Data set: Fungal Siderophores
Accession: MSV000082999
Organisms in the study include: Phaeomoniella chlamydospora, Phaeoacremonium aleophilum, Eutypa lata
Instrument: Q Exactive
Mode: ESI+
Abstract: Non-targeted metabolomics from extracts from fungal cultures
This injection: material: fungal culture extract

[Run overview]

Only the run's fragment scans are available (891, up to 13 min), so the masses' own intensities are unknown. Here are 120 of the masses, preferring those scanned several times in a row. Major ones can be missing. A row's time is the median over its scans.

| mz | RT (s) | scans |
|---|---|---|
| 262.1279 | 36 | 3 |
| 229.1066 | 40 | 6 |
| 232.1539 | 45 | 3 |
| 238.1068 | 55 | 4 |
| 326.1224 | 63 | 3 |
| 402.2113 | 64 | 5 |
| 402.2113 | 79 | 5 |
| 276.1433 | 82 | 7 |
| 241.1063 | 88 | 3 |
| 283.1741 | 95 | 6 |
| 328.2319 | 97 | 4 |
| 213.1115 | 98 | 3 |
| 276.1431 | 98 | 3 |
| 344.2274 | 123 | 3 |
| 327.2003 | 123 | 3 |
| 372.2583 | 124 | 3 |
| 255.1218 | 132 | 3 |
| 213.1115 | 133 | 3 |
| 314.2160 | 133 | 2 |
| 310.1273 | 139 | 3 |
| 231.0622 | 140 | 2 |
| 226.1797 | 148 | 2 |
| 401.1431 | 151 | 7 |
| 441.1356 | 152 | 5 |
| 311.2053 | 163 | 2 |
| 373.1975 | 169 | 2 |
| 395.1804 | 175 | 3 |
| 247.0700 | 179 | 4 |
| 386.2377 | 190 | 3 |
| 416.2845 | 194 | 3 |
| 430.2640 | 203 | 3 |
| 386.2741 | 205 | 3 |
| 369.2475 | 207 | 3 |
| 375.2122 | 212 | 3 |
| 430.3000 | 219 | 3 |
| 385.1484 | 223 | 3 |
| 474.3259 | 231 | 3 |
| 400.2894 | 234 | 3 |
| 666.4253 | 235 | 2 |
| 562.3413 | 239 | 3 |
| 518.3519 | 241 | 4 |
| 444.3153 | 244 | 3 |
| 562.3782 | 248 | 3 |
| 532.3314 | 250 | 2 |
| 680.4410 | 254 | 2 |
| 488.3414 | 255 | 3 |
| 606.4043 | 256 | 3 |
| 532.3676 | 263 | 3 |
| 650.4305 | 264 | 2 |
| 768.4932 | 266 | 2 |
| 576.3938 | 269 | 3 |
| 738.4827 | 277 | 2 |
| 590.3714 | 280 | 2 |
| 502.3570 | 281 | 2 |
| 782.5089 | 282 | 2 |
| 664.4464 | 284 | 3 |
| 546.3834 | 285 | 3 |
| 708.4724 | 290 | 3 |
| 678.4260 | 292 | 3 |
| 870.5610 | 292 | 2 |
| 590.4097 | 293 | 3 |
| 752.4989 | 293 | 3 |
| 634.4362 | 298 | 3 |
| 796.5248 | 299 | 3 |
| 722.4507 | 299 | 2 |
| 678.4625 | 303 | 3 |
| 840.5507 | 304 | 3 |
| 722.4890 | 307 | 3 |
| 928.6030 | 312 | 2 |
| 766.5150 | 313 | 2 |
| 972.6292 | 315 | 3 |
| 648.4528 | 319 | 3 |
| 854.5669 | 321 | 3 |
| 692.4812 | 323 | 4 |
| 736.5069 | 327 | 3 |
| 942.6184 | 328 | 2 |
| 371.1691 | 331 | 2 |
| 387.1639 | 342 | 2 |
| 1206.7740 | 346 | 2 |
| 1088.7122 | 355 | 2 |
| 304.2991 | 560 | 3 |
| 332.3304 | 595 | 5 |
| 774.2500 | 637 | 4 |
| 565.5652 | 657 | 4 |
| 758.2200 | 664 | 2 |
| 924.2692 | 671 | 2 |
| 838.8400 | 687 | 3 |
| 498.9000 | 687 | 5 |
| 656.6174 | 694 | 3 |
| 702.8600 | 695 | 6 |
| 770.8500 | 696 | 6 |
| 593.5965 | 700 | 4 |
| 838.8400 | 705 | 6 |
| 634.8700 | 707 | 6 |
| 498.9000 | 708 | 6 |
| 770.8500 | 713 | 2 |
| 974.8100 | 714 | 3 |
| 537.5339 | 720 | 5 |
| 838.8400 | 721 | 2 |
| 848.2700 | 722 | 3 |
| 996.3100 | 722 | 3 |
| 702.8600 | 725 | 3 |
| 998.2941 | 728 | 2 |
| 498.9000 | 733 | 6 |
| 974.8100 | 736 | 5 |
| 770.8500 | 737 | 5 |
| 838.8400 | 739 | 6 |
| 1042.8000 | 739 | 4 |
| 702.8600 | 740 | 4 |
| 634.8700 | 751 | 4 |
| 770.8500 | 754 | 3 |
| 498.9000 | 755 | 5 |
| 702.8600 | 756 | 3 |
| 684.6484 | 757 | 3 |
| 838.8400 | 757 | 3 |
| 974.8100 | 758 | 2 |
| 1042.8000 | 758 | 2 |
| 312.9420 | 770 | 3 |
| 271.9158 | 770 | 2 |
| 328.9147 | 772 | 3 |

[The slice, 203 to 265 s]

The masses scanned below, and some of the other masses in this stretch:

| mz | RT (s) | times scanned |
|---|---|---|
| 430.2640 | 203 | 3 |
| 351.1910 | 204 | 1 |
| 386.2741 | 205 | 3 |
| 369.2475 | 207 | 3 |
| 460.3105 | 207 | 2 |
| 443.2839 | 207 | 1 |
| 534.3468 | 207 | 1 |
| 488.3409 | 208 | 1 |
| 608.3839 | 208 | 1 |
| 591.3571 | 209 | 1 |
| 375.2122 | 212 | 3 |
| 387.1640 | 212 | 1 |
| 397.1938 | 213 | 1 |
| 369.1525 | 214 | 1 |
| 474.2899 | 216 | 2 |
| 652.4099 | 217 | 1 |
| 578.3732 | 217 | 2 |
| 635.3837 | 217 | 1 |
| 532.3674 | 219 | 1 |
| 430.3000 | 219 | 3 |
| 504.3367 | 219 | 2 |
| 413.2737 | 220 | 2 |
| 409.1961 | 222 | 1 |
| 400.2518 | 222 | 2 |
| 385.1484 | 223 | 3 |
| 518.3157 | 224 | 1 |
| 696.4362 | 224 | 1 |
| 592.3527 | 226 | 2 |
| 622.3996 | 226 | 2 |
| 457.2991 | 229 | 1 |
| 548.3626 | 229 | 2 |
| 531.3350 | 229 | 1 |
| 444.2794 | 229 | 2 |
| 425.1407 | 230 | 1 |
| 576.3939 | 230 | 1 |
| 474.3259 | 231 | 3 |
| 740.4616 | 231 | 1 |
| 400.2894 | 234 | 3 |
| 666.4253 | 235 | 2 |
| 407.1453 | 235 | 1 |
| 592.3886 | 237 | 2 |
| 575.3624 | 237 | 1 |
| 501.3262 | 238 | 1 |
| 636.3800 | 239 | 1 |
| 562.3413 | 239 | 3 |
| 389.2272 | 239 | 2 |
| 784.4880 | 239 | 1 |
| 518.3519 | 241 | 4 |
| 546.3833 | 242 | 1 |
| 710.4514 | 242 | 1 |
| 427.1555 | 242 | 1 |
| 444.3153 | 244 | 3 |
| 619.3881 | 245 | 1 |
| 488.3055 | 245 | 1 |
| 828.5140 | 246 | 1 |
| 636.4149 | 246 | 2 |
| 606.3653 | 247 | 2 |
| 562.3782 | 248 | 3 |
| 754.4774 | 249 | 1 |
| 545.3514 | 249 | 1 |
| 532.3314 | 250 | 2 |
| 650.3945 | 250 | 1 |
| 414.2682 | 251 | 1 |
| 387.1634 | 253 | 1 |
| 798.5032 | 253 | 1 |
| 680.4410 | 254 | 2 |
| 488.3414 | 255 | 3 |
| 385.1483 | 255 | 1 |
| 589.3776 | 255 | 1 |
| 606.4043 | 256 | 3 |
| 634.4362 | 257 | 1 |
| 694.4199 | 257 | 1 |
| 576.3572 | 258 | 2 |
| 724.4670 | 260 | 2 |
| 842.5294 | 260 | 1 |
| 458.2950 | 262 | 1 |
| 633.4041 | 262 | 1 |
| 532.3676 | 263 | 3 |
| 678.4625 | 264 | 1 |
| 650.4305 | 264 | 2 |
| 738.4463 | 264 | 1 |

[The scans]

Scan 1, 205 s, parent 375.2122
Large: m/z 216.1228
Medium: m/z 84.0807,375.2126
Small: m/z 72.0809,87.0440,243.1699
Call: Likely formula C17H30N2O7 ([M+H]+, ion C17H31N2O7+). Confidence 0.90. Likely class: Carboxylic acids and derivatives. A better scan would help confirm this.
Peaks: 72.0809: C4H10N+; 84.0807: C5H10N+; 87.0440: C4H7O2+; 216.1228: C10H18NO4+; 243.1699: C12H23N2O3+; 375.2126: precursor

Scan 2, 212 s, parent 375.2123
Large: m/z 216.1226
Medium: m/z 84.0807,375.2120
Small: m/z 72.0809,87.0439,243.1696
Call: Ranked ion formulas (unconfirmed): C17H31N2O7+, score 0.85. The first would be C17H30N2O7 as [M+H]+. If C17H31N2O7+: assigned ions: 243.1696 C12H23N2O3+, 216.1226 C10H18NO4+, 87.0439 C4H7O2+, 84.0807 C5H10N+, 72.0809 C4H10N+. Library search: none.

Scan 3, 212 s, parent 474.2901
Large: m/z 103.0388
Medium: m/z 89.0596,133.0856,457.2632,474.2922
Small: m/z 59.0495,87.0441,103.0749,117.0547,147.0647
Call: Likely formula C20H40O11 ([M+NH4]+, ion C20H44NO11+). Confidence 0.94.
Peaks: 59.0495: C3H7O+; 87.0441: C4H7O2+; 89.0596: C4H9O2+; 103.0388: C4H7O3+; 103.0749: C5H11O2+; 117.0547: C5H9O3+; 147.0647: C6H11O4+; 457.2632: C20H41O11+; 474.2922: precursor
Structure candidates for C20H40O11 [M+NH4]+, most likely first: 19% CCOC(=O)COCCOCCOCCOCCOCCOCCOCCOCCO (in silico); 81% something else

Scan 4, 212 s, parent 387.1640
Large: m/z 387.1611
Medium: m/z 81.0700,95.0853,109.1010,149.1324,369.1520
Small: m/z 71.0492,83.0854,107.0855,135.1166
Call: By mass alone: 149.1324 C11H17+, 135.1166 C10H15+, 109.1010 C8H13+, 107.0855 C8H11+, 95.0853 C7H11+, 83.0854 C6H11+, 81.0700 C6H9+, 71.0492 C4H7O+. No confident formula. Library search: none.

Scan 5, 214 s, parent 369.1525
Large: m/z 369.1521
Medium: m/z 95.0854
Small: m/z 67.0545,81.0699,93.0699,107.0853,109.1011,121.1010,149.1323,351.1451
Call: By mass alone: 149.1323 C11H17+, 121.1010 C9H13+, 109.1011 C8H13+, 107.0853 C8H11+, 95.0854 C7H11+, 93.0699 C7H9+, 81.0699 C6H9+, 67.0545 C5H7+. Ranked ion formulas (unconfirmed): C17H22N4NaO4+, score 0.11; C12H26N4O7P+, score 0.09. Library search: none.

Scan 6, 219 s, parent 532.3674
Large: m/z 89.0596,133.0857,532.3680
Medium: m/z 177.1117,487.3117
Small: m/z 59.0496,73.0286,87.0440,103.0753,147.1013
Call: Likely formula C24H50O11 ([M+NH4]+, ion C24H54NO11+). Confidence 0.93. Likely class: Organooxygen compounds.
Peaks: 59.0496: C3H7O+; 73.0286: C3H5O2+; 87.0440: C4H7O2+; 89.0596: C4H9O2+; 103.0753: C5H11O2+; 147.1013: C7H15O3+; 487.3117: C22H47O11+; 532.3680: precursor
Structure candidates for C24H50O11 [M+NH4]+, most likely first: 8% CC(CO)OCC(C)OCC(C)OCC(C)OCCOCCOCCOCCOCCOCCO (in silico); 8% CCCCOCCOCCOCCOCCOCCOCCOCCOCCOCCOCCO; 4% CCC(C)OCCOCCOCCOCCOCCOCCOCCOCCOCCOCCO; 80% something else

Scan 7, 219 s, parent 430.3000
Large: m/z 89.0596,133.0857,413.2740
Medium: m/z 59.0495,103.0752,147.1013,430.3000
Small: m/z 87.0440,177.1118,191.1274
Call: Likely formula C19H40O9 ([M+NH4]+, ion C19H44NO9+). Confidence 0.98. Likely class: Organooxygen compounds.
Peaks: 59.0495: C3H7O+; 87.0440: C4H7O2+; 89.0596: C4H9O2+; 103.0752: C5H11O2+; 147.1013: C7H15O3+; 191.1274: C9H19O4+; 413.2740: C19H41O9+; 430.3000: precursor

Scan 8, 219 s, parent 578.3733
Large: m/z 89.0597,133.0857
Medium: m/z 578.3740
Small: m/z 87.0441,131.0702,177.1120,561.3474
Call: Likely formula C25H52O13 ([M+NH4]+, ion C25H56NO13+). Confidence 0.99. Likely class: Organooxygen compounds.
Peaks: 87.0441: C4H7O2+; 89.0597: C4H9O2+; 131.0702: C6H11O3+; 561.3474: C25H53O13+; 578.3740: precursor

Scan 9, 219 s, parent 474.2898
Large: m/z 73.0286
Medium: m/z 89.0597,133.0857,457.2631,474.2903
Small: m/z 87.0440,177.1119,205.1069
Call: Likely formula C20H40O11 ([M+NH4]+, ion C20H44NO11+). Confidence 0.89.
Peaks: 73.0286: C3H5O2+; 87.0440: C4H7O2+; 89.0597: C4H9O2+; 205.1069: C9H17O5+; 457.2631: C20H41O11+; 474.2903: precursor
Structure candidates for C20H40O11 [M+NH4]+, most likely first: 13% COCCOCCOCCOCCOCCOCCOCCOCCOCCOC=O; 87% something else

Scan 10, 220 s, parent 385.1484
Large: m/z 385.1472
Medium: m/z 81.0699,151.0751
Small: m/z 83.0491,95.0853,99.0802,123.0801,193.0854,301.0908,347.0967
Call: Tentative composition C18H25O9+. Confidence 0.77.
Peaks: 81.0699: C6H9+; 83.0491: C5H7O+; 95.0853: C7H11+; 99.0802: C6H11O+; 123.0801: C8H11O+; 151.0751: C9H11O2+; 193.0854: C11H13O3+; 301.0908: C13H17O8+; 385.1472: precursor

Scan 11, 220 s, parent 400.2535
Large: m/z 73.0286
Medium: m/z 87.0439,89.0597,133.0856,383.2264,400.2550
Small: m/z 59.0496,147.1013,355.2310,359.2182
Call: Likely formula C17H34O9 ([M+NH4]+, ion C17H38NO9+). Confidence 0.97.
Peaks: 59.0496: C3H7O+; 73.0286: C3H5O2+; 87.0439: C4H7O2+; 89.0597: C4H9O2+; 147.1013: C7H15O3+; 383.2264: C17H35O9+; 400.2550: precursor

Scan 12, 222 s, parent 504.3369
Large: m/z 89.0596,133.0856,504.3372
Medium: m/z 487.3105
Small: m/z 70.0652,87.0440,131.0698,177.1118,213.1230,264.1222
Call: Likely formula C22H46O11 ([M+NH4]+, ion C22H50NO11+). Confidence 0.89. Likely class: Organooxygen compounds.
Peaks: 87.0440: C4H7O2+; 89.0596: C4H9O2+; 131.0698: C6H11O3+; 264.1222: C14H18NO4+; 487.3105: C22H47O11+; 504.3372: precursor
Structure candidates for C22H46O11 [M+NH4]+, most likely first: 56% CCOCCOCCOCCOCCOCCOCCOCCOCCOCCOCCO; 3% OCCOCCOCCOCCOCCCCOCCOCCOCCOCCOCCO; 41% something else

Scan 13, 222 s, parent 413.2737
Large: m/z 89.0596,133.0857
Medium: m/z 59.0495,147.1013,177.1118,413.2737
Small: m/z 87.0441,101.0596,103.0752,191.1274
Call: Elutes with scan 7, and the two masses fit one molecule, C19H40O9, as [M+NH4]+ there and [M+H]+ here. The ion is then C19H41O9+.
Peaks: 59.0495: C3H7O+; 87.0441: C4H7O2+; 89.0596: C4H9O2+; 101.0596: C5H9O2+; 103.0752: C5H11O2+; 147.1013: C7H15O3+; 191.1274: C9H19O4+; 413.2737: precursor

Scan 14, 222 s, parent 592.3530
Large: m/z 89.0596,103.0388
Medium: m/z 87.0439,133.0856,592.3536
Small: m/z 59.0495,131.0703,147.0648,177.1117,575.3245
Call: Likely formula C25H50O14 ([M+NH4]+, ion C25H54NO14+). Confidence 0.99. Likely class: Carboxylic acids and derivatives.
Peaks: 59.0495: C3H7O+; 87.0439: C4H7O2+; 89.0596: C4H9O2+; 103.0388: C4H7O3+; 131.0703: C6H11O3+; 147.0648: C6H11O4+; 592.3536: precursor
Structure candidates for C25H50O14 [M+NH4]+, most likely first: 18% COC(=O)COCCOCCOCCOCCOCCOCCOCCOCCOCCOCCOCCO; 82% something else

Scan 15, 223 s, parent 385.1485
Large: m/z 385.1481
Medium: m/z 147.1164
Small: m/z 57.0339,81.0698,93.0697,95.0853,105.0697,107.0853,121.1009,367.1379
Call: Tentative composition C18H25O9+. Confidence 0.84.
Peaks: 57.0339: C3H5O+; 81.0698: C6H9+; 93.0697: C7H9+; 95.0853: C7H11+; 105.0697: C8H9+; 107.0853: C8H11+; 121.1009: C9H13+; 147.1164: C11H15+; 367.1379: C18H23O8+; 385.1481: precursor

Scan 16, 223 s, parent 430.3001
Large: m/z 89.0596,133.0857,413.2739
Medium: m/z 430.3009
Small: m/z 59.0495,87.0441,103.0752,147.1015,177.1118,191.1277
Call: Likely formula C19H40O9 ([M+NH4]+, ion C19H44NO9+). Confidence 0.98. Likely class: Organooxygen compounds.
Peaks: 59.0495: C3H7O+; 87.0441: C4H7O2+; 89.0596: C4H9O2+; 103.0752: C5H11O2+; 147.1015: C7H15O3+; 191.1277: C9H19O4+; 413.2739: C19H41O9+; 430.3009: precursor

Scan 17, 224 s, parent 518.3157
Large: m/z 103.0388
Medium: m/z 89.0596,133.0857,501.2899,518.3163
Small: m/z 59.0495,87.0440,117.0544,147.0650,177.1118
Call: Likely formula C22H44O12 ([M+NH4]+, ion C22H48NO12+). Confidence 0.90. Likely class: Carboxylic acids and derivatives.
Peaks: 59.0495: C3H7O+; 87.0440: C4H7O2+; 89.0596: C4H9O2+; 103.0388: C4H7O3+; 117.0544: C5H9O3+; 147.0650: C6H11O4+; 501.2899: C22H45O12+; 518.3163: precursor
Structure candidates for C22H44O12 [M+NH4]+, most likely first: 20% CCOC(=O)COCCOCCOCCOCCOCCOCCOCCOCCOCCO (in silico); 3% COC(=O)CCOCCOCCOCCOCCOCCOCCOCCOCCOCCO; 77% something else

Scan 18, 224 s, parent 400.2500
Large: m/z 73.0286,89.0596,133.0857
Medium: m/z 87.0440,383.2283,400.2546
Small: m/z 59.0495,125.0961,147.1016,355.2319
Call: By mass alone: 147.1016 C7H15O3+, 125.0961 C8H13O+, 89.0596 C4H9O2+, 87.0440 C4H7O2+, 73.0286 C3H5O2+. Possible markers: 89.0596 (polyethylene glycol unit). No confident formula. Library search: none.

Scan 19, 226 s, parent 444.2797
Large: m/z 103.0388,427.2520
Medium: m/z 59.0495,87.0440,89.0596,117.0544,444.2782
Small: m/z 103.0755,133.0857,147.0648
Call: Likely formula C19H38O10 ([M+NH4]+, ion C19H42NO10+). Confidence 0.97. Likely class: Carboxylic acids and derivatives.
Peaks: 59.0495: C3H7O+; 87.0440: C4H7O2+; 89.0596: C4H9O2+; 103.0388: C4H7O3+; 103.0755: C5H11O2+; 117.0544: C5H9O3+; 147.0648: C6H11O4+; 427.2520: C19H39O10+; 444.2782: precursor
Structure candidates for C19H38O10 [M+NH4]+, most likely first: 27% CCOC(=O)COCCOCCOCCOCCOCCOCCOCCOC; 4% CCOCCOCCOCCOCCOCCOCCOCCOCC(=O)OC; 69% something else

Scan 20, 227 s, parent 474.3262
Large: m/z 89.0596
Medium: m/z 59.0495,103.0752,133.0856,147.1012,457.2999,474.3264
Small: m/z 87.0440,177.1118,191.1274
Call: Likely formula C21H44O10 ([M+NH4]+, ion C21H48NO10+). Confidence 0.97. Likely class: Organooxygen compounds.
Peaks: 59.0495: C3H7O+; 87.0440: C4H7O2+; 89.0596: C4H9O2+; 103.0752: C5H11O2+; 147.1012: C7H15O3+; 191.1274: C9H19O4+; 457.2999: C21H45O10+; 474.3264: precursor
Structure candidates for C21H44O10 [M+NH4]+, most likely first: 12% CCOCCOCCOCCOCCOCCOCCOCCOCCOCCOC; 88% something else

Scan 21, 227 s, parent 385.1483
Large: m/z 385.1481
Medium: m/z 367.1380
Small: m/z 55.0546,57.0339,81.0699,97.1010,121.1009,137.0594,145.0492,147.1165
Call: Tentative composition C18H25O9+. Confidence 0.79.
Peaks: 55.0546: C4H7+; 57.0339: C3H5O+; 81.0699: C6H9+; 97.1010: C7H13+; 121.1009: C9H13+; 137.0594: C8H9O2+; 145.0492: C6H9O4+; 147.1165: C11H15+; 367.1380: C18H23O8+; 385.1481: precursor

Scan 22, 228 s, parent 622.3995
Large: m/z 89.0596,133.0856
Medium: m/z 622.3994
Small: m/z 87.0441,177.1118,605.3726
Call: Likely formula C27H56O14 ([M+NH4]+, ion C27H60NO14+). Confidence 0.95. Likely class: Organooxygen compounds.
Peaks: 87.0441: C4H7O2+; 89.0596: C4H9O2+; 605.3726: C27H57O14+; 622.3994: precursor

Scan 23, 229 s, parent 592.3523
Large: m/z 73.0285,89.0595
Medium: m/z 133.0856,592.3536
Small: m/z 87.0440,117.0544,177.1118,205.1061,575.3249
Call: Likely formula C25H50O14 ([M+NH4]+, ion C25H54NO14+). Confidence 0.98. Likely class: Carboxylic acids and derivatives.
Peaks: 73.0285: C3H5O2+; 87.0440: C4H7O2+; 89.0595: C4H9O2+; 117.0544: C5H9O3+; 205.1061: C9H17O5+; 575.3249: C25H51O14+; 592.3536: precursor
Structure candidates for C25H50O14 [M+NH4]+, most likely first: 19% O=COCCOCCOCCOCCOCCOCCOCCOCCOCCOCCOCCOCCO (in silico); 5% COC(=O)COCCOCCOCCOCCOCCOCCOCCOCCOCCOCCOCCO; 4% O=C(O)CCOCCOCCOCCOCCOCCOCCOCCOCCOCCOCCOCCO; 72% something else

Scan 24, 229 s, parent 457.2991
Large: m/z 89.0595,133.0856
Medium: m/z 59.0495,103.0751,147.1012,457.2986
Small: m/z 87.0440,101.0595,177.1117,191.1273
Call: Comes out with scan 20, and together they fit one molecule, C21H44O10, as [M+NH4]+ there and [M+H]+ here. So this ion is probably C21H45O10+.
Peaks: 59.0495: C3H7O+; 87.0440: C4H7O2+; 89.0595: C4H9O2+; 101.0595: C5H9O2+; 103.0751: C5H11O2+; 147.1012: C7H15O3+; 191.1273: C9H19O4+; 457.2986: precursor

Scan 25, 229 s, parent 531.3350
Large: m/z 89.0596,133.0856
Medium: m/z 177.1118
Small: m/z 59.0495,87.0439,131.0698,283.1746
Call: Likely formula C24H50O12 ([M+H]+, ion C24H51O12+). Confidence 0.86. Likely class: Organooxygen compounds.
Peaks: 59.0495: C3H7O+; 87.0439: C4H7O2+; 89.0596: C4H9O2+; 131.0698: C6H11O3+; 283.1746: C12H27O7+

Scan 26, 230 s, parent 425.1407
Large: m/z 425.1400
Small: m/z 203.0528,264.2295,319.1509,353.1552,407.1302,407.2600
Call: Tentative composition C18H26NaO10+. Confidence 0.86.
Peaks: 203.0528: C6H12NaO6+; 319.1509: C16H24NaO5+; 407.1302: C18H24NaO9+; 425.1400: precursor

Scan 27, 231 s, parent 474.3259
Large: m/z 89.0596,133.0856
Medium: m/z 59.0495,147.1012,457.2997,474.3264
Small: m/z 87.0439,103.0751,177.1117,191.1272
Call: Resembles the [M+NH4]+ spectrum of undecaethylene glycol (OCCOCCOCCOCCOCCOCCOCCOCCOCCOCCOCCO, m/z 520.3328); the precursor differs by -CH2O2. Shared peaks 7, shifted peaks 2. That gives C21H44O10 ([M+NH4]+). The scaffold is a hypothesis.
Peaks: 87.0439: C4H7O2+; 89.0596: C4H9O2+; 457.2997: C21H45O10+; 474.3264: precursor

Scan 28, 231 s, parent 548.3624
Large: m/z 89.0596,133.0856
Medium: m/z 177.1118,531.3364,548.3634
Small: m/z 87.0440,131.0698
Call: Comes out with scan 25, and together they fit one molecule, C24H50O12, as [M+H]+ there and [M+NH4]+ here. That would make the ion C24H54NO12+.
Peaks: 87.0440: C4H7O2+; 89.0596: C4H9O2+; 131.0698: C6H11O3+; 531.3364: C24H51O12+; 548.3634: precursor
Structure candidates for C24H50O12 [M+NH4]+, most likely first: 13% CCOCCOCCOCCOCCOCCOCCOCCOCCOCCOCCOCCO (in silico); 87% something else

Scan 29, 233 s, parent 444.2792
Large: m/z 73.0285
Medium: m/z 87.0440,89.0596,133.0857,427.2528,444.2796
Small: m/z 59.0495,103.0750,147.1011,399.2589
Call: Tentative composition C19H42NO10+. Confidence 0.51.
Peaks: 59.0495: C3H7O+; 73.0285: C3H5O2+; 87.0440: C4H7O2+; 89.0596: C4H9O2+; 103.0750: C5H11O2+; 147.1011: C7H15O3+; 399.2589: C18H39O9+; 427.2528: C19H39O10+; 444.2796: precursor

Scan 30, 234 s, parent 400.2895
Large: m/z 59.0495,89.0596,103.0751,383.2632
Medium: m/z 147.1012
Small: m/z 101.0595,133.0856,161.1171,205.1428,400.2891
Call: Likely formula C18H38O8 ([M+NH4]+, ion C18H42NO8+). Confidence 0.97. Likely class: Organooxygen compounds.
Peaks: 59.0495: C3H7O+; 89.0596: C4H9O2+; 101.0595: C5H9O2+; 103.0751: C5H11O2+; 147.1012: C7H15O3+; 161.1171: C8H17O3+; 205.1428: C10H21O4+; 383.2632: C18H39O8+; 400.2891: precursor

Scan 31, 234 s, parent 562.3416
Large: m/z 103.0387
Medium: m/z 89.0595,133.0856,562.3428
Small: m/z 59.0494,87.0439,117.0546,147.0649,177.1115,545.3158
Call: Likely formula C24H48O13 ([M+NH4]+, ion C24H52NO13+). Confidence 0.98. Likely class: Carboxylic acids and derivatives.
Peaks: 59.0494: C3H7O+; 87.0439: C4H7O2+; 89.0595: C4H9O2+; 103.0387: C4H7O3+; 117.0546: C5H9O3+; 147.0649: C6H11O4+; 545.3158: C24H49O13+; 562.3428: precursor
Structure candidates for C24H48O13 [M+NH4]+, most likely first: 19% CCOC(=O)COCCOCCOCCOCCOCCOCCOCCOCCOCCOCCO (in silico); 3% COC(=O)CCOCCOCCOCCOCCOCCOCCOCCOCCOCCOCCO; 78% something else

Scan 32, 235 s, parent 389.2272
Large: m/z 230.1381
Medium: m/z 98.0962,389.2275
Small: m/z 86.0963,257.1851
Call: Likely formula C18H32N2O7 ([M+H]+, ion C18H33N2O7+). Confidence 0.93. Likely class: Carboxylic acids and derivatives.
Peaks: 86.0963: C5H12N+; 98.0962: C6H12N+; 230.1381: C11H20NO4+; 257.1851: C13H25N2O3+; 389.2275: precursor

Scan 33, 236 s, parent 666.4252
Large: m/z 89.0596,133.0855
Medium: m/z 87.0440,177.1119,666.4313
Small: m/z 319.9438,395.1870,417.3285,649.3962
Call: Likely formula C29H60O15 ([M+NH4]+, ion C29H64NO15+). Confidence 0.82. Likely class: Organooxygen compounds.
Peaks: 87.0440: C4H7O2+; 89.0596: C4H9O2+; 666.4313: precursor
Structure candidates for C29H60O15 [M+NH4]+, most likely first: 16% COCCOCCOCCOCCOCCOCCOCCOCCOCCOCCOCCOCCOCCOCCO; 6% OCCOCCOCCOCCOCCOCCOCCCOCCOCCOCCOCCOCCOCCOCCO (in silico); 78% something else

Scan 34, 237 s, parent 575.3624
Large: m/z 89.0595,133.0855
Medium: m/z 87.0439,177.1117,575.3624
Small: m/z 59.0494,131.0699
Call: Tentatively OCCOCCOCCOCCOCCOCCCCOCCOCCOCCOCCOCCOCCO or a related isomer (C26H54O13, [M+H]+). Confidence 0.51. Likely class: Organooxygen compounds.
Peaks: 59.0494: C3H7O+; 87.0439: C4H7O2+; 89.0595: C4H9O2+; 131.0699: C6H11O3+; 575.3624: precursor

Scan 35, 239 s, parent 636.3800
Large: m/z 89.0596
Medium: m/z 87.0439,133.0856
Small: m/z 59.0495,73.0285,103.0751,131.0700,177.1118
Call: Likely formula C27H54O15 ([M+NH4]+, ion C27H58NO15+). Confidence 0.94. Likely class: Carboxylic acids and derivatives.
Peaks: 59.0495: C3H7O+; 73.0285: C3H5O2+; 87.0439: C4H7O2+; 89.0596: C4H9O2+; 103.0751: C5H11O2+; 131.0700: C6H11O3+
Structure candidates for C27H54O15 [M+NH4]+, most likely first: 18% O=C(O)CCOCCOCCOCCOCCOCCOCCOCCOCCOCCOCCOCCOCCO; 13% COC(=O)COCCOCCOCCOCCOCCOCCOCCOCCOCCOCCOCCOCCO; 5% O=COCCOCCOCCOCCOCCOCCOCCOCCOCCOCCOCCOCCOCCO (in silico); 64% something else

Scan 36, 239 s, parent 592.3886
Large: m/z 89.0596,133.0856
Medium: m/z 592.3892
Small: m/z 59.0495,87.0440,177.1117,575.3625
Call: Comes out with scan 34, and the two masses fit one molecule, C26H54O13, as [M+H]+ there and [M+NH4]+ here. Tentatively OCCOCCOCCOCCOCCOCCCCOCCOCCOCCOCCOCCOCCO or a related isomer (C26H54O13, [M+NH4]+). Confidence 0.50. Likely class: Organooxygen compounds.
Peaks: 59.0495: C3H7O+; 87.0440: C4H7O2+; 89.0596: C4H9O2+; 575.3625: C26H55O13+; 592.3892: precursor

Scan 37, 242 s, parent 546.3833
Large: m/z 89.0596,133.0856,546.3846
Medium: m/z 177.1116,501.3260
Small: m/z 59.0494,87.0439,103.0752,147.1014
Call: Likely formula C25H52O11 ([M+NH4]+, ion C25H56NO11+). Confidence 0.93. Likely class: Organooxygen compounds.
Peaks: 59.0494: C3H7O+; 87.0439: C4H7O2+; 89.0596: C4H9O2+; 103.0752: C5H11O2+; 147.1014: C7H15O3+; 501.3260: C23H49O11+; 546.3846: precursor
Structure candidates for C25H52O11 [M+NH4]+, most likely first: 11% CC(CO)OCC(C)OCC(C)OCC(C)OCC(C)OCCOCCOCCOCCOCCO (in silico); 5% CC(O)COC(C)COC(C)COC(C)COC(C)COCCOCCOCCOCCOCCO (in silico); 84% something else

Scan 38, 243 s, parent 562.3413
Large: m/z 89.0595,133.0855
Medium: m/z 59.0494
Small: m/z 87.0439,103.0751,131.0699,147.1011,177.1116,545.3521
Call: Likely formula C24H48O13 ([M+NH4]+, ion C24H52NO13+). Confidence 0.91.
Peaks: 59.0494: C3H7O+; 87.0439: C4H7O2+; 89.0595: C4H9O2+; 103.0751: C5H11O2+; 131.0699: C6H11O3+; 147.1011: C7H15O3+
Structure candidates for C24H48O13 [M+NH4]+, most likely first: 40% COC(=O)CCOCCOCCOCCOCCOCCOCCOCCOCCOCCOCCO; 4% O=C(O)CCCOCCOCCOCCOCCOCCOCCOCCOCCOCCOCCO (in silico); 56% something else

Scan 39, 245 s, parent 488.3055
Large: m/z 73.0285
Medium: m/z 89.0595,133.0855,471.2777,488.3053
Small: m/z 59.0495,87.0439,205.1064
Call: Ion formula C21H46NO11+; adduct and structure open. Confidence 0.96.
Peaks: 59.0495: C3H7O+; 73.0285: C3H5O2+; 87.0439: C4H7O2+; 89.0595: C4H9O2+; 205.1064: C9H17O5+; 488.3053: precursor
Structure candidates, most likely first: 27% CCOC(=O)CCOCCOCCOCCOCCOCCOCCOCCOCCO as [M+NH4]+; 7% OCCOCCOCCOCCOCCOCCOCCOCCOCCOCC1CO1 as [M+NH4]+; 3% NCOCCOCCOCCOCCOCCOCCOCCOCCOCCOCCO as [M+H]+; 3% O=CCCOCCOCCOCCOCCOCCOCCOCCOCCOCCO as [M+NH4]+ (in silico); 60% something else

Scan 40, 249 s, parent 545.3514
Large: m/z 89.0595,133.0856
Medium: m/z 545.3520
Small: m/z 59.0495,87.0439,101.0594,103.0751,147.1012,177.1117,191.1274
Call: Ion formula C25H53O12+; adduct and structure open. Confidence 0.96. Likely class: Organooxygen compounds.
Peaks: 59.0495: C3H7O+; 87.0439: C4H7O2+; 89.0595: C4H9O2+; 101.0594: C5H9O2+; 103.0751: C5H11O2+; 147.1012: C7H15O3+; 191.1274: C9H19O4+; 545.3520: precursor

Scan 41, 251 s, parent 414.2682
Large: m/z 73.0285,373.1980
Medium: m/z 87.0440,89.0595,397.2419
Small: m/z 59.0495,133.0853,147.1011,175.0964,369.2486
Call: Tentative composition C18H40NO9+. Confidence 0.68.
Peaks: 59.0495: C3H7O+; 73.0285: C3H5O2+; 87.0440: C4H7O2+; 89.0595: C4H9O2+; 147.1011: C7H15O3+; 175.0964: C8H15O4+; 369.2486: C17H37O8+; 397.2419: C18H37O9+

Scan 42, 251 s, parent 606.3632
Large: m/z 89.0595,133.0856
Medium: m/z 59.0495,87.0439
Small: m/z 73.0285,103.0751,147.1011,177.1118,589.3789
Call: Ranked ion formulas (unconfirmed): C33H52NO9+, score 0.53. The first would be C33H48O9 as [M+NH4]+. If C33H52NO9+: fragment formulas: 147.1011 C7H15O3+, 103.0751 C5H11O2+, 87.0439 C4H7O2+, 73.0285 C3H5O2+, 59.0495 C3H7O+. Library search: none.

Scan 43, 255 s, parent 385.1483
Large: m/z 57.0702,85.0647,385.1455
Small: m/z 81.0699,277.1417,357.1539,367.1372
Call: Ranked ion formulas (unconfirmed): C18H25O9+, score 0.53; C20H22FN4OS+, score 0.47. The first would be C18H24O9 as [M+H]+. If C18H25O9+: peaks explained: 367.1372 C18H23O8+, 357.1539 C17H25O8+, 85.0647 C5H9O+, 81.0699 C6H9+, 57.0702 C4H9+. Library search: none.

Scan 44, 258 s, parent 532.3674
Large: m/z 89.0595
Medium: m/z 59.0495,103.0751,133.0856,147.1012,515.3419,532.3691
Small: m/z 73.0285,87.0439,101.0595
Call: Likely formula C24H50O11 ([M+NH4]+, ion C24H54NO11+). Confidence 0.95. Likely class: Organooxygen compounds.
Peaks: 59.0495: C3H7O+; 73.0285: C3H5O2+; 87.0439: C4H7O2+; 89.0595: C4H9O2+; 101.0595: C5H9O2+; 103.0751: C5H11O2+; 147.1012: C7H15O3+; 515.3419: C24H51O11+; 532.3691: precursor
Structure candidates for C24H50O11 [M+NH4]+, most likely first: 11% COCCOCCOCCOCCOCCOCCOCCOCCOCCOCCOC(C)C; 89% something else

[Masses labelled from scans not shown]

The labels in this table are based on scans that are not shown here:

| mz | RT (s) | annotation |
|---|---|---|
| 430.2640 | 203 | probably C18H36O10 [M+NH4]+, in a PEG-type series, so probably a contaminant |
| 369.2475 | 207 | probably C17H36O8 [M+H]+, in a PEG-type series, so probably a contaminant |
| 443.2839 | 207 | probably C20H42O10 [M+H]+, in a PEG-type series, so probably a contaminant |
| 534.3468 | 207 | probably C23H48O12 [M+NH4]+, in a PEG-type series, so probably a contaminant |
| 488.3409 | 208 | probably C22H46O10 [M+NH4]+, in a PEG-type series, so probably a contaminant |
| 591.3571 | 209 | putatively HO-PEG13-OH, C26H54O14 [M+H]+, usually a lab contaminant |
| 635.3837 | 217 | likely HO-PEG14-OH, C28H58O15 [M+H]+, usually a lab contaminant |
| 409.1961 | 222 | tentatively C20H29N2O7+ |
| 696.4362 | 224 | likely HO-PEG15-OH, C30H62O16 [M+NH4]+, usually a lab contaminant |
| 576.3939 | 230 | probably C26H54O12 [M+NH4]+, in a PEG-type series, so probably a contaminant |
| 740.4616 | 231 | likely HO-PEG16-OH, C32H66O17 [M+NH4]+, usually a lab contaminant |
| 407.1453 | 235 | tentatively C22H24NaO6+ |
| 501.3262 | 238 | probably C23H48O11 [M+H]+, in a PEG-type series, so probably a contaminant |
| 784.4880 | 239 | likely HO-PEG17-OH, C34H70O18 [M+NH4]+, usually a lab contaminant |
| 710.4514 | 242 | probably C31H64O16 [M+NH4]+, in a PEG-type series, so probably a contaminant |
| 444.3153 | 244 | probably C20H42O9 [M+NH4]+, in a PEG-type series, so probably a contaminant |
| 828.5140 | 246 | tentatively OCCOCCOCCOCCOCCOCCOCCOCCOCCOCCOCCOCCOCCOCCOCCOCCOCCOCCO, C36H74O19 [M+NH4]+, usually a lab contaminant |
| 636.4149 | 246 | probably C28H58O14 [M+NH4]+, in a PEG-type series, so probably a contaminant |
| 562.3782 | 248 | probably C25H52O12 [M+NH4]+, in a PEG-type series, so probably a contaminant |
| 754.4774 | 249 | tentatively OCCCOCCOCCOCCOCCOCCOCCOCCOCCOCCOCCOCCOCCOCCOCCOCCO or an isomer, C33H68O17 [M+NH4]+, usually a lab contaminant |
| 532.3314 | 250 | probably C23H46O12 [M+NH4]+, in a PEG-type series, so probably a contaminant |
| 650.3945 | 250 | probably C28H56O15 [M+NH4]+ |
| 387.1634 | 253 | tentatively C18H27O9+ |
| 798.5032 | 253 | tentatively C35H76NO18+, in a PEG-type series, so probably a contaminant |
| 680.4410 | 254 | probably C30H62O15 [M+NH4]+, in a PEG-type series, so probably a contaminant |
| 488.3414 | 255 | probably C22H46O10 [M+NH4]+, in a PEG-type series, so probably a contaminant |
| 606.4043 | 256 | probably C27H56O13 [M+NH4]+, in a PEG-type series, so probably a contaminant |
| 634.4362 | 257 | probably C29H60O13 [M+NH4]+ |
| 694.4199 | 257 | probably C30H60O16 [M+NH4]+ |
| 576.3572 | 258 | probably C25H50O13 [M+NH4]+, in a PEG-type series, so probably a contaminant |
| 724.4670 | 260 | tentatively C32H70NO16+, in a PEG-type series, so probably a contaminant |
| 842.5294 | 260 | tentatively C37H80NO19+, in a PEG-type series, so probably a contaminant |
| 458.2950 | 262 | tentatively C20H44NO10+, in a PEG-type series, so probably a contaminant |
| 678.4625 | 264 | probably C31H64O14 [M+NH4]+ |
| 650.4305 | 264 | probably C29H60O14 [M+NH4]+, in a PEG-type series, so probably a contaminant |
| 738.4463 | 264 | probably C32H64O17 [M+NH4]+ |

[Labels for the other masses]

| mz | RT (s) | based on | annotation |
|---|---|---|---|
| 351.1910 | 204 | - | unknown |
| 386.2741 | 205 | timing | probably [M+NH4]+ of the molecule that gives 369.2475 (C17H36O8), in a PEG-type series, so probably a contaminant |
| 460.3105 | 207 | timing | probably [M+NH4]+ of the molecule that gives 443.2839 (C20H42O10), in a PEG-type series, so probably a contaminant |
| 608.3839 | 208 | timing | probably [M+NH4]+ of the molecule that gives 591.3571 (putatively HO-PEG13-OH), usually a lab contaminant |
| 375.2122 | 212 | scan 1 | probably C17H30N2O7 [M+H]+ |
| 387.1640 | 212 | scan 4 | unknown |
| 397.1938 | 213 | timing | probably [M+Na]+ of the molecule that gives 375.2122 (C17H30N2O7) |
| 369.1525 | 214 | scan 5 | unknown |
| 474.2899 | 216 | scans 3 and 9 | probably C20H40O11 [M+NH4]+, in a PEG-type series, so probably a contaminant |
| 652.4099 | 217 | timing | probably [M+NH4]+ of the molecule that gives 635.3837 (likely HO-PEG14-OH), usually a lab contaminant |
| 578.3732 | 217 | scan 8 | probably C25H52O13 [M+NH4]+, in a PEG-type series, so probably a contaminant |
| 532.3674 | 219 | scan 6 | probably C24H50O11 [M+NH4]+, in a PEG-type series, so probably a contaminant |
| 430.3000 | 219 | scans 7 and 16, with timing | probably [M+NH4]+ of the molecule that gives 413.2737 (C19H40O9), in a PEG-type series, so probably a contaminant |
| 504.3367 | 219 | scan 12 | probably C22H46O11 [M+NH4]+, in a PEG-type series, so probably a contaminant |
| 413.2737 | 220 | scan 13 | probably C19H40O9 [M+H]+, in a PEG-type series, so probably a contaminant |
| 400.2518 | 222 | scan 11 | probably C17H34O9 [M+NH4]+, in a PEG-type series, so probably a contaminant |
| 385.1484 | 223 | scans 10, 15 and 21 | tentatively C18H25O9+ |
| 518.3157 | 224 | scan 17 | probably C22H44O12 [M+NH4]+, in a PEG-type series, so probably a contaminant |
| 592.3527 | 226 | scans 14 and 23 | probably C25H50O14 [M+NH4]+ |
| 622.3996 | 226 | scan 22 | probably C27H56O14 [M+NH4]+, in a PEG-type series, so probably a contaminant |
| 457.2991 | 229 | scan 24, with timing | probably [M+H]+ of the molecule that gives 474.3259 (C21H44O10), in a PEG-type series, so probably a contaminant |
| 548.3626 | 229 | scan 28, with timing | probably [M+NH4]+ of the molecule that gives 531.3350 (C24H50O12) |
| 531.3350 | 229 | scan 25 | probably C24H50O12 [M+H]+ |
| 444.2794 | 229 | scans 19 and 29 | probably C19H38O10 [M+NH4]+, in a PEG-type series, so probably a contaminant |
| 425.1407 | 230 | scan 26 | tentatively C18H26NaO10+ |
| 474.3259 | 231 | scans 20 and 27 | probably C21H44O10 [M+NH4]+, in a PEG-type series, so probably a contaminant |
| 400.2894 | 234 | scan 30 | probably C18H38O8 [M+NH4]+, in a PEG-type series, so probably a contaminant |
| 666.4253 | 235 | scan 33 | probably C29H60O15 [M+NH4]+, in a PEG-type series, so probably a contaminant |
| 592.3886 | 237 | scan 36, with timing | probably [M+NH4]+ of the molecule that gives 575.3624 (tentatively OCCOCCOCCOCCOCCOCCCCOCCOCCOCCOCCOCCOCCO or an isomer), usually a lab contaminant |
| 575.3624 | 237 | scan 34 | tentatively OCCOCCOCCOCCOCCOCCCCOCCOCCOCCOCCOCCOCCO or an isomer, C26H54O13 [M+H]+, usually a lab contaminant |
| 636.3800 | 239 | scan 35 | probably C27H54O15 [M+NH4]+ |
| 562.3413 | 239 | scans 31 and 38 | probably C24H48O13 [M+NH4]+, in a PEG-type series, so probably a contaminant |
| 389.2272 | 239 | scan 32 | probably C18H32N2O7 [M+H]+ |
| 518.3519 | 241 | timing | probably [M+NH4]+ of the molecule that gives 501.3262 (C23H48O11), in a PEG-type series, so probably a contaminant |
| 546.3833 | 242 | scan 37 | probably C25H52O11 [M+NH4]+ |
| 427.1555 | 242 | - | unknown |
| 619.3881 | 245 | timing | probably [M+H]+ of the molecule that gives 636.4149 (C28H58O14), in a PEG-type series, so probably a contaminant |
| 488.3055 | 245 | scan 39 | C21H46NO11+, in a PEG-type series, so probably a contaminant |
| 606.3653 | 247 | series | likely a PEG-type polymer or detergent, in a series with steps of C2H4O |
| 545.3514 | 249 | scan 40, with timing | probably [M+H]+ of the molecule that gives 562.3782 (C25H52O12), in a PEG-type series, so probably a contaminant |
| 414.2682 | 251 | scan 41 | tentatively C18H40NO9+, in a PEG-type series, so probably a contaminant |
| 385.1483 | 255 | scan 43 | unknown |
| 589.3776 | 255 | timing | probably [M+H]+ of the molecule that gives 606.4043 (C27H56O13), in a PEG-type series, so probably a contaminant |
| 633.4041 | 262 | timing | probably [M+H]+ of the molecule that gives 650.4305 (C29H60O14), in a PEG-type series, so probably a contaminant |
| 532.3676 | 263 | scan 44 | probably C24H50O11 [M+NH4]+, in a PEG-type series, so probably a contaminant |

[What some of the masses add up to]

- At 207 s, 2 masses probably come from one molecule, C17H36O8, in a PEG-type series, so probably a contaminant: 369.2475 [M+H]+ and 386.2741 [M+NH4]+.
- At 207 s, 2 masses probably come from one molecule, C20H42O10, in a PEG-type series, so probably a contaminant: 443.2839 [M+H]+ and 460.3105 [M+NH4]+.
- At 209 s, 2 masses probably come from one molecule, putatively HO-PEG13-OH (C26H54O14), usually a lab contaminant: 591.3571 [M+H]+ and 608.3839 [M+NH4]+.
- At 212 s, 2 masses probably come from one molecule, C17H30N2O7: 375.2122 [M+H]+ and 397.1938 [M+Na]+.
- At 217 s, 2 masses probably come from one molecule, likely HO-PEG14-OH (C28H58O15), usually a lab contaminant: 635.3837 [M+H]+ and 652.4099 [M+NH4]+.
- At 220 s, 2 masses probably come from one molecule, C19H40O9, in a PEG-type series, so probably a contaminant: 413.2737 [M+H]+ and 430.3000 [M+NH4]+.
- At 229 s, 2 masses probably come from one molecule, C24H50O12: 531.3350 [M+H]+ and 548.3626 [M+NH4]+.
- At 231 s, 2 masses probably come from one molecule, C21H44O10, in a PEG-type series, so probably a contaminant: 474.3259 [M+NH4]+ and 457.2991 [M+H]+.
- At 237 s, 2 masses probably come from one molecule, tentatively OCCOCCOCCOCCOCCOCCCCOCCOCCOCCOCCOCCOCCO or an isomer (C26H54O13), usually a lab contaminant: 575.3624 [M+H]+ and 592.3886 [M+NH4]+.
- At 238 s, 2 masses probably come from one molecule, C23H48O11, in a PEG-type series, so probably a contaminant: 501.3262 [M+H]+ and 518.3519 [M+NH4]+.
- At 246 s, 2 masses probably come from one molecule, C28H58O14, in a PEG-type series, so probably a contaminant: 636.4149 [M+NH4]+ and 619.3881 [M+H]+.
- At 248 s, 2 masses probably come from one molecule, C25H52O12, in a PEG-type series, so probably a contaminant: 562.3782 [M+NH4]+ and 545.3514 [M+H]+.
- At 256 s, 2 masses probably come from one molecule, C27H56O13, in a PEG-type series, so probably a contaminant: 606.4043 [M+NH4]+ and 589.3776 [M+H]+.
- At 264 s, 2 masses probably come from one molecule, C29H60O14, in a PEG-type series, so probably a contaminant: 650.4305 [M+NH4]+ and 633.4041 [M+H]+.